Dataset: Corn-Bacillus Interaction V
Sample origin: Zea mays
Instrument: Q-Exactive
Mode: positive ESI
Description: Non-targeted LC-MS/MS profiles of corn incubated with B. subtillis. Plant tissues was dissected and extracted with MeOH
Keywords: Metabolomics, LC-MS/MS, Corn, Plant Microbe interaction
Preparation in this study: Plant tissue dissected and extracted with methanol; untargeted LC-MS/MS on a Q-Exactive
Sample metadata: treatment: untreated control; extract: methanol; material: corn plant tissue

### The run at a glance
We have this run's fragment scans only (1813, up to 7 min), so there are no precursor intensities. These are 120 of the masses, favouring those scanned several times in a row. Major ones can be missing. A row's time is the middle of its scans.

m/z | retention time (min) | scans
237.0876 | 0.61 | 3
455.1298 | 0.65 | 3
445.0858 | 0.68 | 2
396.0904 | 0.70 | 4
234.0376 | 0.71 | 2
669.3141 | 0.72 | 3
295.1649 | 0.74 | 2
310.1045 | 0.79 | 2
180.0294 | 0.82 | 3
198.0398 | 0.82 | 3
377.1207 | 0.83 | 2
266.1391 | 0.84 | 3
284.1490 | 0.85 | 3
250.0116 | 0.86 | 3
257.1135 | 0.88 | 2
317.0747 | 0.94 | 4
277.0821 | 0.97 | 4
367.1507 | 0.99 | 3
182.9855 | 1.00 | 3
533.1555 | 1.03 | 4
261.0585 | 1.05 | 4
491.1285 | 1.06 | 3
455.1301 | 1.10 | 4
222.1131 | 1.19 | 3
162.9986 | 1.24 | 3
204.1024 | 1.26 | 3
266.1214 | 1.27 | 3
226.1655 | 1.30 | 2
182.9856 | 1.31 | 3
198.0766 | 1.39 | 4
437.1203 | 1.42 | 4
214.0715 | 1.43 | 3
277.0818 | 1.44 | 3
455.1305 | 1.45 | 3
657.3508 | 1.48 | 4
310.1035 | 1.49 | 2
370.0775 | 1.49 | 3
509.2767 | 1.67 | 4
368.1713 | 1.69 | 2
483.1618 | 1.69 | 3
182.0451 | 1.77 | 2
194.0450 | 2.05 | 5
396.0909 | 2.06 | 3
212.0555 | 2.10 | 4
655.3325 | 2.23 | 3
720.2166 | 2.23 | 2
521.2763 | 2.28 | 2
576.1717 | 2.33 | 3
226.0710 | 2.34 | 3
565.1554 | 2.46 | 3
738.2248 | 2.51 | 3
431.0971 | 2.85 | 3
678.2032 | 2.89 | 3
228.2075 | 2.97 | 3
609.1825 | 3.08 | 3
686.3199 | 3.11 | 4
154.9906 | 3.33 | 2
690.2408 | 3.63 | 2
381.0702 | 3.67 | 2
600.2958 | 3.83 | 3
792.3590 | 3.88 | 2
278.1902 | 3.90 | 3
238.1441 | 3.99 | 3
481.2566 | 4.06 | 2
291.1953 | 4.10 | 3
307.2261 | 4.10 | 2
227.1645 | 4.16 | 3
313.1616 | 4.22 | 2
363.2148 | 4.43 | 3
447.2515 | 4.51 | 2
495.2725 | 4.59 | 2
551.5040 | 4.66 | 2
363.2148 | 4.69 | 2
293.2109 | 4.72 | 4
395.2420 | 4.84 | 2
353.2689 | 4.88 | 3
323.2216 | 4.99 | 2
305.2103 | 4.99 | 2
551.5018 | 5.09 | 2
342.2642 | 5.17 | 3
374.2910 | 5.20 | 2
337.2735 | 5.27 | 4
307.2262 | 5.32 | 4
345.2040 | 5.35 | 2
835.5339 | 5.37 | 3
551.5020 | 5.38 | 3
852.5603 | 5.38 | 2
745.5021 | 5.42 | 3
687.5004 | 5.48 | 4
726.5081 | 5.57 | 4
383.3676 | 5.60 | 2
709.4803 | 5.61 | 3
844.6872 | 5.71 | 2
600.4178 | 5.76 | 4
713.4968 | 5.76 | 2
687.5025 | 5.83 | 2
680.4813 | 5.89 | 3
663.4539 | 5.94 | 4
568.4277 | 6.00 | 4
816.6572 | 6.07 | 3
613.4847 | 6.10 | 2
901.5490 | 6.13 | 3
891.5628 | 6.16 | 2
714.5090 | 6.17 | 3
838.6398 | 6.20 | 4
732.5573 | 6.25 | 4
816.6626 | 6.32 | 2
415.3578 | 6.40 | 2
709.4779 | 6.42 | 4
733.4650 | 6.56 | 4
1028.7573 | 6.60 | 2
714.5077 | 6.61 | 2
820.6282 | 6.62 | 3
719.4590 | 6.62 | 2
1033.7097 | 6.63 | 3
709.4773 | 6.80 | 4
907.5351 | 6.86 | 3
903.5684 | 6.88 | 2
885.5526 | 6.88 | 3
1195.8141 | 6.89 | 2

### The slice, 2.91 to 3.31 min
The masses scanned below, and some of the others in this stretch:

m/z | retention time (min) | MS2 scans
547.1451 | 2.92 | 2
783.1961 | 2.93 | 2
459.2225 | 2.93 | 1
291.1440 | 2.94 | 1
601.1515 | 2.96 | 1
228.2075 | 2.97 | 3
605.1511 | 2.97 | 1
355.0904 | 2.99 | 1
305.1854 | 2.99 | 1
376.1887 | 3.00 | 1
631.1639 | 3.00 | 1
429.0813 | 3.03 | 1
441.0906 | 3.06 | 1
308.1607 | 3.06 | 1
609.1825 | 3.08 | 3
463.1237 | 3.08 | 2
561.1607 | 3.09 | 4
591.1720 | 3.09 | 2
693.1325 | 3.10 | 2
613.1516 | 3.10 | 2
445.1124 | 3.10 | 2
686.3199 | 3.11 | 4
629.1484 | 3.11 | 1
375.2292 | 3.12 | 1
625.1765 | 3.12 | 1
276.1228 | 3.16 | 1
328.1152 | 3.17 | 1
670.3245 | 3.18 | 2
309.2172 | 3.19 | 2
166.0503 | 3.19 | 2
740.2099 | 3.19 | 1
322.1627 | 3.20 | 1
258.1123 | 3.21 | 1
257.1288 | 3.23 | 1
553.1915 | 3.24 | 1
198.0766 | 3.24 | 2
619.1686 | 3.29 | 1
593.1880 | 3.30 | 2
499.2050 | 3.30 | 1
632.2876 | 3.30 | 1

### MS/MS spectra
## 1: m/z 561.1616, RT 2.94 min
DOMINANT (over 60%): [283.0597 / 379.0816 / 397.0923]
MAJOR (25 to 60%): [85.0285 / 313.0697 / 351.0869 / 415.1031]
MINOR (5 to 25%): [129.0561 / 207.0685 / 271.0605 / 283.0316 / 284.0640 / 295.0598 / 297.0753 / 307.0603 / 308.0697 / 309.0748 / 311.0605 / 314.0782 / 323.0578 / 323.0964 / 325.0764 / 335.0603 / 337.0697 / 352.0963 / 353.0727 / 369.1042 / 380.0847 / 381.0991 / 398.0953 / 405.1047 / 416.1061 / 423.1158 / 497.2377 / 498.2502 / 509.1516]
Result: [M+H]+ of C27H28O13: cassiaoccidentalin A, CC1OC(c2c(O)cc3oc(-c4ccc(O)cc4)cc(=O)c3c2O)C(OC2OC(C)C(O)C(O)C2O)C(=O)C1O, or an isomer much like it. Estimated probability 0.91. Class: Flavonoids.
Peak formulas, by exact mass: 85.0285 = C4H5O2+ | 271.0605 = C15H11O5+ | 283.0597 = C16H11O5+ | 295.0598 = C17H11O5+ | 297.0753 = C17H13O5+ | 307.0603 = C18H11O5+ | 309.0748 = C18H13O5+ | 311.0605 = C10H15O11+ | 313.0697 = C17H13O6+ | 323.0964 = C12H19O10+ | 325.0764 = C11H17O11+ | 335.0603 = C12H15O11+ | 337.0697 = C19H13O6+ | 351.0869 = C20H15O6+ | 353.0727 = C12H17O12+ | 369.1042 = C13H21O12+ loss of C14H8O | 379.0816 = C21H15O7+ loss of C6H14O6 | 381.0991 = C21H17O7+ loss of C6H12O6 | 397.0923 = C21H17O8+ loss of C6H12O5 | 405.1047 = C16H21O12+ loss of C11H8O | 415.1031 = C21H19O9+ loss of C6H10O4 | 423.1158 = C16H23O13+ loss of C11H6
Possible structures for C27H28O13 [M+H]+ (probability): cassiaoccidentalin A, CC1OC(c2c(O)cc3oc(-c4ccc(O)cc4)cc(=O)c3c2O)C(OC2OC(C)C(O)C(O)C2O)C(=O)C1O 0.17 | CC1OC(c2c(O)cc(O)c3c(=O)cc(-c4ccc(O)cc4)oc23)C(OC2OC(C)C(O)C(O)C2O)C(=O)C1O 0.04 | other 0.79

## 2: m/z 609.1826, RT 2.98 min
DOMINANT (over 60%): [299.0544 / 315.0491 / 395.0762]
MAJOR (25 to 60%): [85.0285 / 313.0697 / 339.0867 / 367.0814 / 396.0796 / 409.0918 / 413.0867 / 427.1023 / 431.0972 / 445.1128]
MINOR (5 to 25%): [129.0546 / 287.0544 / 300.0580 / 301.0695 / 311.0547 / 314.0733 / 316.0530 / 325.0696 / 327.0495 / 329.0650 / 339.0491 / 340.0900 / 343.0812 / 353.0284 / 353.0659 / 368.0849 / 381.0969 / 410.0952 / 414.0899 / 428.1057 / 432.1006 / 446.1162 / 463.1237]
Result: The ion is C28H33O15+. Estimated probability 0.99. Class: Flavonoids.
Peak formulas, by exact mass: 85.0285 = C4H5O2+ | 129.0546 = C6H9O3+ | 287.0544 = C15H11O6+ | 299.0544 = C16H11O6+ | 301.0695 = C16H13O6+ | 311.0547 = C17H11O6+ | 313.0697 = C17H13O6+ | 315.0491 = C16H11O7+ | 325.0696 = C18H13O6+ | 327.0495 = C17H11O7+ | 329.0650 = C17H13O7+ | 339.0491 = C18H11O7+ | 339.0867 = C19H15O6+ | 343.0812 = C18H15O7+ | 353.0659 = C19H13O7+ | 367.0814 = C20H15O7+ | 381.0969 = C21H17O7+ | 413.0867 = C21H17O9+ loss of C7H16O6 | 427.1023 = C22H19O9+ loss of C6H14O6 | 431.0972 = C21H19O10+ loss of C7H14O5 | 445.1128 = C22H21O10+ loss of C6H12O5 | 463.1237 = C22H23O11+ loss of C6H10O4

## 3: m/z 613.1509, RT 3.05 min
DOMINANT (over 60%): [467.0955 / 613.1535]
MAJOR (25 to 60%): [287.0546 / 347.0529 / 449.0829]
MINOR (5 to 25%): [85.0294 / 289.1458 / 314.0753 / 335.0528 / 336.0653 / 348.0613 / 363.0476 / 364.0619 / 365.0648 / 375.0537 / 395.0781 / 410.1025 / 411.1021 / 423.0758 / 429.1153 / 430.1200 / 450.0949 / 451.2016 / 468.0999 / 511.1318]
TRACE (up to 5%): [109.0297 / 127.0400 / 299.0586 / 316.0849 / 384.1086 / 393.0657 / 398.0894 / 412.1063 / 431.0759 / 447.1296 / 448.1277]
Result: [M+Na]+ of C28H30O14; a weak lead is 3'-O-Methylmaysin, COc1cc(-c2cc(=O)c3c(O)c(C4OC(C)C(=O)C(O)C4OC4OC(C)C(O)C(O)C4O)c(O)cc3o2)ccc1O or something close to it. Estimated probability 0.50.
Peak formulas, by exact mass: 85.0294 = C4H5O2+ | 127.0400 = C6H7O3+ | 287.0546 = C15H11O6+ | 299.0586 = C7H16NaO11+ | 335.0528 = C17H12NaO6+ | 347.0529 = C18H12NaO6+ | 363.0476 = C18H12NaO7+ | 375.0537 = C12H16NaO12+ | 429.1153 = C20H22NaO9+ loss of C8H8O5 | 431.0759 = C22H16NaO8+ loss of C6H14O6 | 449.0829 = C22H18NaO9+ loss of C6H12O5 | 467.0955 = C22H20NaO10+ loss of C6H10O4 | 613.1535 = precursor

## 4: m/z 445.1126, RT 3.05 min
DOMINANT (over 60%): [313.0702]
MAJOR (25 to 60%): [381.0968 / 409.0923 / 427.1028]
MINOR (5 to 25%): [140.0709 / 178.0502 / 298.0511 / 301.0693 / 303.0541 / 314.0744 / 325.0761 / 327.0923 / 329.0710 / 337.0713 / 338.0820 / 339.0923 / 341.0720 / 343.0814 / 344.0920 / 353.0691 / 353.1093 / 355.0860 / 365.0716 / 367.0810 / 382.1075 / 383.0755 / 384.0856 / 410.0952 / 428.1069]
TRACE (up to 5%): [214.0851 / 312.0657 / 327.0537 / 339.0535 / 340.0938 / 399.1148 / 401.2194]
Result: Likely formula C22H20O10 ([M+H]+, ion C22H21O10+). Estimated probability 0.75.
Peak formulas, by exact mass: 301.0693 = C16H13O6+ loss of C6H8O4 | 313.0702 = C17H13O6+ loss of C5H8O4 | 337.0713 = C19H13O6+ loss of C3H8O4 | 343.0814 = C18H15O7+ loss of C4H6O3 | 367.0810 = C20H15O7+ loss of C2H6O3 | 381.0968 = C21H17O7+ loss of CH2O2 + H2O | 383.0755 = C20H15O8+ loss of C2H6O2 | 409.0923 = C22H17O8+ loss of 2 H2O | 427.1028 = C22H19O9+ loss of H2O

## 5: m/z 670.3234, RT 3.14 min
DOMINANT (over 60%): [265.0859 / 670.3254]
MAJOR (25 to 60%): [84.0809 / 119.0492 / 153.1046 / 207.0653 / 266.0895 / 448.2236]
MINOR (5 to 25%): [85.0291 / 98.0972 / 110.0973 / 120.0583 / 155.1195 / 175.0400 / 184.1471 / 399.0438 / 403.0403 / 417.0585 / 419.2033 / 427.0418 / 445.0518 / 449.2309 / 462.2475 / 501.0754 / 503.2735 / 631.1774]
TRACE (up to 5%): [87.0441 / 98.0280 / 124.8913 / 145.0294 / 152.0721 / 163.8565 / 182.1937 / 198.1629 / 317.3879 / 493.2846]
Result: Fragments with one fitting formula: 110.0973 C7H12N+, 98.0972 C6H12N+, 85.0291 C4H5O2+, 84.0809 C5H10N+. Often a marker: 84.0809 (lysine or pipecolate immonium); isomers are possible.

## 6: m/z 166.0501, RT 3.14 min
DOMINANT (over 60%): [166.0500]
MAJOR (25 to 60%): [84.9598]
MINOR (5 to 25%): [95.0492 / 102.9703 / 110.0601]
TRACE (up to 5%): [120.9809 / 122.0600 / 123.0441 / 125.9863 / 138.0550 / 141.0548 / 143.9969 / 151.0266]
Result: Reads as calcium adduct ion (CaC2H12N3O3+). Estimated probability 0.59.

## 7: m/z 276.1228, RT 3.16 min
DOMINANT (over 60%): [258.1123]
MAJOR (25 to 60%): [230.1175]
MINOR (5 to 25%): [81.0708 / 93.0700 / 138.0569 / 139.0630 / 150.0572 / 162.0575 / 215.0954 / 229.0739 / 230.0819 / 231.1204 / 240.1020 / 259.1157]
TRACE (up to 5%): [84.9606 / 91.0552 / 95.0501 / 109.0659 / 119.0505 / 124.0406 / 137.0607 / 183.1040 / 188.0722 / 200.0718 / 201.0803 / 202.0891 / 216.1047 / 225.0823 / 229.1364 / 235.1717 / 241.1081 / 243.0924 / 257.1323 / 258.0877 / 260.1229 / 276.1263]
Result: Likely formula C15H17NO4 ([M+H]+, ion C15H18NO4+). Estimated probability 0.95.
Peak formulas, by exact mass: 81.0708 = C6H9+ loss of C9H9NO4 | 91.0552 = C7H7+ loss of C8H11NO4 | 93.0700 = C7H9+ loss of C8H9NO4 | 95.0501 = C6H7O+ loss of C9H11NO3 | 139.0630 = C7H9NO2+• | 229.0739 = C13H11NO3+• | 230.0819 = C13H12NO3+ loss of C2H6O | 230.1175 = C14H16NO2+ loss of CH2O2 | 240.1020 = C15H14NO2+ loss of 2 H2O | 258.1123 = C15H16NO3+ loss of H2O | 276.1263 = precursor

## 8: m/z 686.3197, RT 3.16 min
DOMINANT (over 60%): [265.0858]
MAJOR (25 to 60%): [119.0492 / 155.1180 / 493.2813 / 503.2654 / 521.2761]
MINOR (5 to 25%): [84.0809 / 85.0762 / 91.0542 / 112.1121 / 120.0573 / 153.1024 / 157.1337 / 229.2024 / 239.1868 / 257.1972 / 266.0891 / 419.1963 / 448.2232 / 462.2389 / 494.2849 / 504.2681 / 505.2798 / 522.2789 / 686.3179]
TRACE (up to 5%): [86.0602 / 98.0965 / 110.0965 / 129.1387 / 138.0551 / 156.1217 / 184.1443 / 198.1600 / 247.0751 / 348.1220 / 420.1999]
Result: Fragments with one fitting formula: 157.1337 C8H17N2O+, 153.1024 C8H13N2O+, 112.1121 C7H14N+, 91.0542 C7H7+, 85.0762 C4H9N2+, 84.0809 C5H10N+. Ranked ion formulas (unconfirmed): C38H48N5O3S2+ 0.15.

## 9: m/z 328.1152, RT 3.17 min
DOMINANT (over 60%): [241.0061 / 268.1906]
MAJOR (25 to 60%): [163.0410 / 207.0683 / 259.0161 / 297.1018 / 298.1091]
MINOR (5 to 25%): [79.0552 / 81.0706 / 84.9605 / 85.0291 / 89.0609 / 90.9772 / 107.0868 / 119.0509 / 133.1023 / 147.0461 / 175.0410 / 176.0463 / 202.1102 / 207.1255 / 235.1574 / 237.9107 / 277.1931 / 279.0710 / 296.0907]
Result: Fragments with one fitting formula: 85.0291 C4H5O2+, 81.0706 C6H9+.

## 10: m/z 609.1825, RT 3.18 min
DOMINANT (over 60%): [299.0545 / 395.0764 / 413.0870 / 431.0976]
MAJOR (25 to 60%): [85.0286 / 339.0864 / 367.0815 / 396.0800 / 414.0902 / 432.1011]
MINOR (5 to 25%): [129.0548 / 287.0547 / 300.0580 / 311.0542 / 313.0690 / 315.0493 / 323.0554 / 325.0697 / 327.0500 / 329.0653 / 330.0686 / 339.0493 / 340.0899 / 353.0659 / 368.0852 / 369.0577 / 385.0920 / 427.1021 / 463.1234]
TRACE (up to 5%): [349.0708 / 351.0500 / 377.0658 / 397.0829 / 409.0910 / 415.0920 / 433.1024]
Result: Likely formula C28H32O15 ([M+H]+, ion C28H33O15+). Estimated probability 0.99.
Peak formulas, by exact mass: 85.0286 = C4H5O2+ | 129.0548 = C6H9O3+ | 287.0547 = C15H11O6+ | 299.0545 = C16H11O6+ | 311.0542 = C17H11O6+ | 315.0493 = C16H11O7+ | 323.0554 = C18H11O6+ | 325.0697 = C18H13O6+ | 327.0500 = C17H11O7+ | 329.0653 = C17H13O7+ | 339.0493 = C18H11O7+ | 339.0864 = C19H15O6+ | 353.0659 = C19H13O7+ | 367.0815 = C20H15O7+ | 385.0920 = C20H17O8+ | 413.0870 = C21H17O9+ loss of C7H16O6 | 427.1021 = C22H19O9+ loss of C6H14O6 | 431.0976 = C21H19O10+ loss of C7H14O5 | 463.1234 = C22H23O11+ loss of C6H10O4

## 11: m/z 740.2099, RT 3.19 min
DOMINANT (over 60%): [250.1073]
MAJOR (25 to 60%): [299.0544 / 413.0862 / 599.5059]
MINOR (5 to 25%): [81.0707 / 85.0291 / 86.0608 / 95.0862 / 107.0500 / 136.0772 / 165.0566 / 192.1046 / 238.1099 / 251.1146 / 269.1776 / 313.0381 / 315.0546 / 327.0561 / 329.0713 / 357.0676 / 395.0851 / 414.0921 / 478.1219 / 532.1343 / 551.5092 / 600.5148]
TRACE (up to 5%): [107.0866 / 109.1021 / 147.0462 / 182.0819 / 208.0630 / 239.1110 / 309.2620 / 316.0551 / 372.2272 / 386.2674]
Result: Fragments with one fitting formula: 107.0500 C7H7O+, 95.0862 C7H11+, 86.0608 C4H8NO+, 85.0291 C4H5O2+, 81.0707 C6H9+.

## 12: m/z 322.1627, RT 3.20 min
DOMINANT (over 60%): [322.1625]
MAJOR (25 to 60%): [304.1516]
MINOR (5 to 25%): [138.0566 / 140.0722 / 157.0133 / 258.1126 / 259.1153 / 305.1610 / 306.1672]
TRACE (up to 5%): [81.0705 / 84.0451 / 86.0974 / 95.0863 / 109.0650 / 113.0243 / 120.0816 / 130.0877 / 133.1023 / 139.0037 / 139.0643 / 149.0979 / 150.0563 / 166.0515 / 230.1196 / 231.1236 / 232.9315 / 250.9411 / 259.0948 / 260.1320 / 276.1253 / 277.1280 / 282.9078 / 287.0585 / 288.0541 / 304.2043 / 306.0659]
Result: Neutral losses: H2O to 304.1516. Fragments with one fitting formula: 120.0816 C8H10N+, 113.0243 C5H5O3+.

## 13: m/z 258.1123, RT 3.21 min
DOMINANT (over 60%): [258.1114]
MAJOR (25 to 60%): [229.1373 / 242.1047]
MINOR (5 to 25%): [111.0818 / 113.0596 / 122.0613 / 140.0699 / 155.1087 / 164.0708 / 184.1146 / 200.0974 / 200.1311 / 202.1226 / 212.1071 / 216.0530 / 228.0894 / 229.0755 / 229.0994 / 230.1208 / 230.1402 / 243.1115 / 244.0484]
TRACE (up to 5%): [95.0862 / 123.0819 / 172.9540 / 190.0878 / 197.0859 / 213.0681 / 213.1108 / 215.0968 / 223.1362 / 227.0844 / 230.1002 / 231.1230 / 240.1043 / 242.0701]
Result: The ion is C15H16NO3+. A better scan would help confirm this.

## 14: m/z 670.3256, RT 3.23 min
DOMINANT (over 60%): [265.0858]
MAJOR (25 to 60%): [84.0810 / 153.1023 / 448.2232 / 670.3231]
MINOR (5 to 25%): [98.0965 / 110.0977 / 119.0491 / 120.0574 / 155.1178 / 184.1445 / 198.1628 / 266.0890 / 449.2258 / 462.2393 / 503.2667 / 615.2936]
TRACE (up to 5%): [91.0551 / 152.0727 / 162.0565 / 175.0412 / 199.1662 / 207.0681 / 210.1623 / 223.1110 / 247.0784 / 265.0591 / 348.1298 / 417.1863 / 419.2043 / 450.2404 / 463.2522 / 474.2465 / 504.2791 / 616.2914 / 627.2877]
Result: Fragments with one fitting formula: 98.0965 C6H12N+, 84.0810 C5H10N+. Often a marker: 84.0810 (lysine or pipecolate immonium); isomers are possible.

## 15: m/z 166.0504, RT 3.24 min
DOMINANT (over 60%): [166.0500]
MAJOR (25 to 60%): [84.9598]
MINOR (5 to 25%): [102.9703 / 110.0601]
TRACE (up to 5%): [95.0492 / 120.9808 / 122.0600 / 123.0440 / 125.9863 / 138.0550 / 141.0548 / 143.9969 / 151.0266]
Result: Reads as calcium adduct ion (CaC2H12N3O3+). Estimated probability 0.59.

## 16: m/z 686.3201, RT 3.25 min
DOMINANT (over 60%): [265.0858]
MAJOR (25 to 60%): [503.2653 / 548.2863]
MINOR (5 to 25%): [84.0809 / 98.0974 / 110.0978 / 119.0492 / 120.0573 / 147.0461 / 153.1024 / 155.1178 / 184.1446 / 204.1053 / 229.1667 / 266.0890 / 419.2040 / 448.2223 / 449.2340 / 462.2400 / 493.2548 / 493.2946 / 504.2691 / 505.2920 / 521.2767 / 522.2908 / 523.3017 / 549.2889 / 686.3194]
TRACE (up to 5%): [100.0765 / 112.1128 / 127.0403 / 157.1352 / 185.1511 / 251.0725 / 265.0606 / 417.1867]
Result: Fragments with one fitting formula: 153.1024 C8H13N2O+, 98.0974 C6H12N+, 84.0809 C5H10N+. Often a marker: 84.0809 (lysine or pipecolate immonium); isomers are possible.

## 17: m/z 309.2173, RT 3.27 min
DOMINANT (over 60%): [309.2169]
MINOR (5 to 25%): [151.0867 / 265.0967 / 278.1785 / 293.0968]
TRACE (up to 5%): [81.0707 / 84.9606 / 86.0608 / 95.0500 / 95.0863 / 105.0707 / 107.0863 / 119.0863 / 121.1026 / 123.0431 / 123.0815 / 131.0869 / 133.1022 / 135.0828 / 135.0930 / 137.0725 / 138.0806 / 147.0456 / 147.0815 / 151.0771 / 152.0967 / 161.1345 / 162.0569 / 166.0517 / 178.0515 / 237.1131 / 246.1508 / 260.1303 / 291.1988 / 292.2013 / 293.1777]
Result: Best ion formula, uncertain: C17H29N2O3+. A better scan would help confirm this.

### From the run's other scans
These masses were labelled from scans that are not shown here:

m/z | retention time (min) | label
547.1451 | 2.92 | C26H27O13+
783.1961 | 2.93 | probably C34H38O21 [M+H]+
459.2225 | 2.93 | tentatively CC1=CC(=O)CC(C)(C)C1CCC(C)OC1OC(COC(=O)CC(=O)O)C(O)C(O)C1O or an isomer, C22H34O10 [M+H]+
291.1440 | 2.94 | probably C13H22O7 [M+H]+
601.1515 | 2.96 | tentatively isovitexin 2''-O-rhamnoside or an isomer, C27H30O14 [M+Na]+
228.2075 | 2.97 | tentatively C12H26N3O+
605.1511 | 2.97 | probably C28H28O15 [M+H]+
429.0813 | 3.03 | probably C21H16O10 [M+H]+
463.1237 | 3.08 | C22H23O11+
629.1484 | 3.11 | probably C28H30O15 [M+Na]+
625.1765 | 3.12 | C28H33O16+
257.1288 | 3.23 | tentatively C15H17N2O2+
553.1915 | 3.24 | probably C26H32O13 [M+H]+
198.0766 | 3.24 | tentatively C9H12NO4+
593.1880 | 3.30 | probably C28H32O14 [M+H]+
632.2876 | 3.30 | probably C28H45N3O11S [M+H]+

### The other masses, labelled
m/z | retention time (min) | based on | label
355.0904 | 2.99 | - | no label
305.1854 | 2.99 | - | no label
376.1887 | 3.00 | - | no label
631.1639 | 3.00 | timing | probably [M+Na]+ of the molecule that gives 609.1825 (C28H32O15)
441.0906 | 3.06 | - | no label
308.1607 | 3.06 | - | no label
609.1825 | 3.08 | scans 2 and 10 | probably C28H32O15 [M+H]+
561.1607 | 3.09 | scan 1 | cassiaoccidentalin A or an isomer, C27H28O13 [M+H]+
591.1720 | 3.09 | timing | probably [M+H]+ of the molecule that gives 613.1516 (tentatively 3'-O-Methylmaysin or an isomer)
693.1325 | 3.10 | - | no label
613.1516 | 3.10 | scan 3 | tentatively 3'-O-Methylmaysin or an isomer, C28H30O14 [M+Na]+
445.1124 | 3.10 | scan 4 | probably C22H20O10 [M+H]+
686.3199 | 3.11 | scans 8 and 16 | no label
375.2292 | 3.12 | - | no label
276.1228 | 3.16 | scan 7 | probably C15H17NO4 [M+H]+
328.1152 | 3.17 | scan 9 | no label
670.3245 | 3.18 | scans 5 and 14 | no label
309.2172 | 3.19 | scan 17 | tentatively C17H29N2O3+
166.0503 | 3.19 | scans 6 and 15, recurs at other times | probably a calcium adduct ion (perhaps background, or a peak's tail)
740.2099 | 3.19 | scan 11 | no label
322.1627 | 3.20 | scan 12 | no label
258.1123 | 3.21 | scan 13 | probably C15H16NO3+
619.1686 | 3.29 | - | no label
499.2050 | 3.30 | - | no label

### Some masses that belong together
- At 3.08 min, 2 masses probably come from one molecule, C28H32O15: 609.1825 [M+H]+ and 631.1639 [M+Na]+.
- At 3.10 min, 2 masses probably come from one molecule, tentatively 3'-O-Methylmaysin or an isomer (C28H30O14): 613.1516 [M+Na]+ and 591.1720 [M+H]+.